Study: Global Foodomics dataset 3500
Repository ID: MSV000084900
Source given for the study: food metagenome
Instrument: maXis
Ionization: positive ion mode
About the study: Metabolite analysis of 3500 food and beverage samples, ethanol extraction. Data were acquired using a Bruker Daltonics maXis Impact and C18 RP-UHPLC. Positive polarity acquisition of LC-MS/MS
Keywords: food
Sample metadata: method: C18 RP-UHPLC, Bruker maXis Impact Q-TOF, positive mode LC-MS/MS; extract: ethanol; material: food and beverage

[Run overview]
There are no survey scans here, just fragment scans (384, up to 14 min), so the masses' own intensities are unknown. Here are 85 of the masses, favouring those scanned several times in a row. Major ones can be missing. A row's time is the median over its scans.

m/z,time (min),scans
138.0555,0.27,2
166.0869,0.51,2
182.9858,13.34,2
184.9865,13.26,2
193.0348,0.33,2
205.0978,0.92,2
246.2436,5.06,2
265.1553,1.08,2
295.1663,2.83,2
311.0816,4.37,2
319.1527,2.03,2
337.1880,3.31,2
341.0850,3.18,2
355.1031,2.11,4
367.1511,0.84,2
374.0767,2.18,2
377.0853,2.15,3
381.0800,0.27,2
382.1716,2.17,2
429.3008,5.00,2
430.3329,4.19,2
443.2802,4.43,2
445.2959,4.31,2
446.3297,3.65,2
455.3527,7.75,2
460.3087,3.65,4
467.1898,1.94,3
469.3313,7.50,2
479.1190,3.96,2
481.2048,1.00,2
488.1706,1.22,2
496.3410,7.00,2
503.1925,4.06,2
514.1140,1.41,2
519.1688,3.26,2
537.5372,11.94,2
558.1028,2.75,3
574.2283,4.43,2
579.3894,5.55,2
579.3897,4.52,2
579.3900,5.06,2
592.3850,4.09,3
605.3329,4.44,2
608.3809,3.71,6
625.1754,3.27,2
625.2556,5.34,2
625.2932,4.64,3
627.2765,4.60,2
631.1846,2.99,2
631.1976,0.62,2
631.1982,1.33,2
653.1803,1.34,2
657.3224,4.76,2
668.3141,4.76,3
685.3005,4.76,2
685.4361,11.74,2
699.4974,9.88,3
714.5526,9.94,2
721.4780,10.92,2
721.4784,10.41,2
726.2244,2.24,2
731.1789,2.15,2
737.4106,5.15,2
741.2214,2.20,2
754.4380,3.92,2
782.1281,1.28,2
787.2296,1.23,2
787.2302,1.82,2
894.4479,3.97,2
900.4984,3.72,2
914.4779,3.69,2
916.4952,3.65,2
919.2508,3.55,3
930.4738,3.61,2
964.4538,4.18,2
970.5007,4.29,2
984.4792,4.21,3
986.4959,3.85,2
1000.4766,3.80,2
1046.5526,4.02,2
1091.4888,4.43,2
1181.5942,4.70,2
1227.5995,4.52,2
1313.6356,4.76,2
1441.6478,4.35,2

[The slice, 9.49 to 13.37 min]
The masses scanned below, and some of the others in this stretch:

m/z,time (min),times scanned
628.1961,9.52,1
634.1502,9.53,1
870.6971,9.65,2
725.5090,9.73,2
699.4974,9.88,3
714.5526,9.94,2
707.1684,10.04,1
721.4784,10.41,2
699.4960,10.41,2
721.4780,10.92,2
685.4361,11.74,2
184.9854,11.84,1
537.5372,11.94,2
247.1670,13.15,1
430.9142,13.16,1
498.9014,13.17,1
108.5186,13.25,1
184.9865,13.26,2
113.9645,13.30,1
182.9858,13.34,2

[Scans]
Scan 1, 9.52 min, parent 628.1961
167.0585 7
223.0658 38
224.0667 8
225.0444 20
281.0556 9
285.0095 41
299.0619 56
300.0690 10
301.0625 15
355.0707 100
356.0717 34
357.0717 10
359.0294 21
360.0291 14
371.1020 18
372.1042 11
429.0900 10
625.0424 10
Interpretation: Likely siloxane background ion.

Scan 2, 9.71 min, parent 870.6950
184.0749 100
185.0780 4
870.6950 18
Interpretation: Ion C50H97NO8P+, likely [M+H]+ of C50H96NO8P; structure open.
Fragment ions:
184.0749 C5H15NO4P+
870.6950 C50H97NO8P+ precursor

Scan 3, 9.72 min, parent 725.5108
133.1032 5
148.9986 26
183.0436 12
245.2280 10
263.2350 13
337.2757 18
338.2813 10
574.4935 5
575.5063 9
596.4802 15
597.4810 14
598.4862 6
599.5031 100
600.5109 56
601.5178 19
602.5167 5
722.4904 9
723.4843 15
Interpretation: Ion formula probably C41H74O8P+. A better scan would help confirm this.

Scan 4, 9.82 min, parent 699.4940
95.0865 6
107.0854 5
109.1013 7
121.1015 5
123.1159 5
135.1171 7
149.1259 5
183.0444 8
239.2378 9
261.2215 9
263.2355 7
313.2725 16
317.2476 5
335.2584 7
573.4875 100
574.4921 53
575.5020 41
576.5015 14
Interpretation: The ion is C39H72O8P+.

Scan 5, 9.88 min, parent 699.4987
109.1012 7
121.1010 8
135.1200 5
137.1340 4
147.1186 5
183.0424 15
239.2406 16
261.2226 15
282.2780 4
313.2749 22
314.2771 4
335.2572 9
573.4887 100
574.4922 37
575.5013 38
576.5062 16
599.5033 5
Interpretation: Tentatively CCC=CCC=CCC=CCCCCCCCC(=O)OC(COC(=O)CCCCCCCCCCCCCCC)COP(=O)(O)OCC or a related isomer (C39H71O8P, [M+H]+). Class: Glycerophospholipids.
Fragment ions:
109.1012 C8H13+
121.1010 C9H13+
137.1340 C10H17+
147.1186 C11H15+
183.0424 C5H12O5P+
261.2226 C18H29O+
313.2749 C19H37O3+
573.4887 C37H65O4+ (C2H7O4P lost)

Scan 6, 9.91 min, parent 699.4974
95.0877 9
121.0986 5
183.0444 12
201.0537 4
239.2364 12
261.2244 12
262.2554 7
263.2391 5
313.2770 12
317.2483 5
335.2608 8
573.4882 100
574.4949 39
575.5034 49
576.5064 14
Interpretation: Ion formula probably C39H72O8P+. This ion alone may not settle the call.

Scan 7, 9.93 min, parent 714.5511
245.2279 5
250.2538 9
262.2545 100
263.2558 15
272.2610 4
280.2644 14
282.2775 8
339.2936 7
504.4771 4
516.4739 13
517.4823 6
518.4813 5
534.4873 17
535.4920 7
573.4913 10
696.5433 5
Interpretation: Tentatively the lipid HexCer 34:2;O3 (C40H75NO9, [M+H]+).
Fragment ions:
245.2279 C18H29+
250.2538 C17H32N+
262.2545 C18H32N+
272.2610 C16H34NO2+
280.2644 C18H34NO+
516.4739 C38H60+•
518.4813 C30H64NO5+ (C10H12O4 lost)
573.4913 C37H65O4+
696.5433 C40H74NO8+ (H2O lost)

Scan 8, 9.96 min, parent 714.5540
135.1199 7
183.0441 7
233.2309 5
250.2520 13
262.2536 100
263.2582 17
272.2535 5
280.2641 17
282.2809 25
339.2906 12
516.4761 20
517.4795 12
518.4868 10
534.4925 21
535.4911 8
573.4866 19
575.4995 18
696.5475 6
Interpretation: Tentatively the lipid HexCer 34:2;O3 (C40H75NO9, [M+H]+).
Fragment ions:
183.0441 C12H7O2+
262.2536 C18H32N+
280.2641 C18H34NO+
282.2809 C18H36NO+
339.2906 C21H39O3+
517.4795 C38H61+
534.4925 C34H64NO3+ (C6H12O6 lost)
535.4911 C38H63O+
696.5475 C40H74NO8+ (H2O lost)

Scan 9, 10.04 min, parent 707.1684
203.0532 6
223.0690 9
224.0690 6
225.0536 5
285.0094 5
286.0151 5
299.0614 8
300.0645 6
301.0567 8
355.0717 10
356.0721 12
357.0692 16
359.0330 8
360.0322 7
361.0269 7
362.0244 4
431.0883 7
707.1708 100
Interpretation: Likely siloxane background ion. A better scan would help confirm this.

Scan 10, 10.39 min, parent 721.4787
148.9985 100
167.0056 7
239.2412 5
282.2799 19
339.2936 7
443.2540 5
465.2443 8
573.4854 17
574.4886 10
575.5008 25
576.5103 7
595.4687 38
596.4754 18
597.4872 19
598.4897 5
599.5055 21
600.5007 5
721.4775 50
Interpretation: Ion C39H71NaO8P+, likely [M+Na]+ of C39H71O8P; structure open. Class: Glycerophospholipids.
Fragment ions:
148.9985 C2H7NaO4P+
443.2540 C21H41NaO6P+
597.4872 C37H66NaO4+ (C2H5O4P lost)
599.5055 C37H68NaO4+ (C2H3O4P lost)
721.4775 C39H71NaO8P+ precursor

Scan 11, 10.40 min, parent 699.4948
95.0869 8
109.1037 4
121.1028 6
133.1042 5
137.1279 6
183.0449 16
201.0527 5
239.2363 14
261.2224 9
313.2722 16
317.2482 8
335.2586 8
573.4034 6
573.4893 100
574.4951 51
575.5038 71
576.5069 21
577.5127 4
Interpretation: Comes out with scan 10, and together they fit one molecule, C39H71O8P, as [M+Na]+ there and [M+H]+ here. Tentatively CCC=CCC=CCC=CCCCCCCCC(=O)OC(COC(=O)CCCCCCCCCCCCCCC)COP(=O)(O)OCC or a related isomer (C39H71O8P, [M+H]+). Class: Glycerophospholipids.
Fragment ions:
95.0869 C7H11+
121.1028 C9H13+
183.0449 C12H7O2+
201.0527 C5H14O6P+
261.2224 C18H29O+
317.2482 C21H33O2+
335.2586 C21H35O3+
573.4893 C37H65O4+ (C2H7O4P lost)
575.5038 C37H67O4+ (C2H5O4P lost)

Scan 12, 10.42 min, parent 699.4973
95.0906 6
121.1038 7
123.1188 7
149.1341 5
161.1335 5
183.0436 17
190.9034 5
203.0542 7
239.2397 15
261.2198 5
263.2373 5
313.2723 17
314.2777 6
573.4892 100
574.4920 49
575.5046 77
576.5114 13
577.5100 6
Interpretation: Comes out with scan 10, and together they fit one molecule, C39H71O8P, as [M+Na]+ there and [M+H]+ here. That would make the ion C39H72O8P+.
Fragment ions:
149.1341 C11H17+
161.1335 C12H17+
183.0436 C5H12O5P+
263.2373 C18H31O+
573.4892 C37H65O4+ (C2H7O4P lost)
575.5046 C37H67O4+ (C2H5O4P lost)
576.5114 C37H68O4+•

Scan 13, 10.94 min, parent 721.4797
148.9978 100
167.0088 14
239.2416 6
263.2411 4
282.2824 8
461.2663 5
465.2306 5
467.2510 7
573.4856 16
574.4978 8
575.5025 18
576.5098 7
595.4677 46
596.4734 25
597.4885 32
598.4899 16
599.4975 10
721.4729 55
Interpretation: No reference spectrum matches. Candidate ion formulas, none certain: C39H71NaO8P+, score 0.30.

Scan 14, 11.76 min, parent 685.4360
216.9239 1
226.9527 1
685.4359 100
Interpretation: Ion formula probably C42H63NaO4P+. This ion alone may not settle the call.

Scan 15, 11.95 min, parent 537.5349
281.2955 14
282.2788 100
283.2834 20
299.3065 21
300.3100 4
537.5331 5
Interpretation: Ion formula probably C34H69N2O2+. A better scan would help confirm this.

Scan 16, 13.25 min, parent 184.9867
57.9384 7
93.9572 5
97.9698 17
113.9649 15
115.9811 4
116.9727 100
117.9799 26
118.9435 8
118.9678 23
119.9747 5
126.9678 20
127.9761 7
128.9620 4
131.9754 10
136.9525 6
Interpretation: Likely inorganic or metal-containing ion.

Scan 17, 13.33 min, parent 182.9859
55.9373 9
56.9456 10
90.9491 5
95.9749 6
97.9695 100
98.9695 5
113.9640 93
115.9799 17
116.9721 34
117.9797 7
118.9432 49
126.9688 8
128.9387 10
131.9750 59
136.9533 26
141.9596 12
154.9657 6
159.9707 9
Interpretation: Likely inorganic or metal-containing ion.

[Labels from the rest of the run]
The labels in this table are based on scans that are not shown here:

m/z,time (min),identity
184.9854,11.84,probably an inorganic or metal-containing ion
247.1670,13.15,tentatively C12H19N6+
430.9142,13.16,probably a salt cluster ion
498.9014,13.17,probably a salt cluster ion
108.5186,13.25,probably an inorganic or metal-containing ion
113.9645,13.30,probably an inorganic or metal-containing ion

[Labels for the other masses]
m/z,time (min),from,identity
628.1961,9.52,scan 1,probably a siloxane background ion
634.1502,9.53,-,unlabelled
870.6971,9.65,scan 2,probably C50H96NO8P [M+H]+
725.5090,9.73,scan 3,tentatively C41H74O8P+
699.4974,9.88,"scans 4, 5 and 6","tentatively CCC=CCC=CCC=CCCCCCCCC(=O)OC(COC(=O)CCCCCCCCCCCCCCC)COP(=O)(O)OCC or an isomer, C39H71O8P [M+H]+"
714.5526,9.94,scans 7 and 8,"tentatively HexCer 34:2;O3, C40H75NO9 [M+H]+"
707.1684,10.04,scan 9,probably a siloxane background ion
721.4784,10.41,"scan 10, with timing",probably [M+Na]+ of the molecule that gives 699.4960 (C39H71O8P)
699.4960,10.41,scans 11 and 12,"tentatively CCC=CCC=CCC=CCCCCCCCC(=O)OC(COC(=O)CCCCCCCCCCCCCCC)COP(=O)(O)OCC or an isomer, C39H71O8P [M+H]+"
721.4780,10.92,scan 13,unlabelled
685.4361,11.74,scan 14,tentatively C42H63NaO4P+
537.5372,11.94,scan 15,tentatively C34H69N2O2+
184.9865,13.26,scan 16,probably an inorganic or metal-containing ion
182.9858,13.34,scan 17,probably an inorganic or metal-containing ion

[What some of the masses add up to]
- At 10.41 min, 2 masses probably come from one molecule, tentatively CCC=CCC=CCC=CCCCCCCCC(=O)OC(COC(=O)CCCCCCCCCCCCCCC)COP(=O)(O)OCC or an isomer (C39H71O8P): 699.4960 [M+H]+ and 721.4784 [M+Na]+.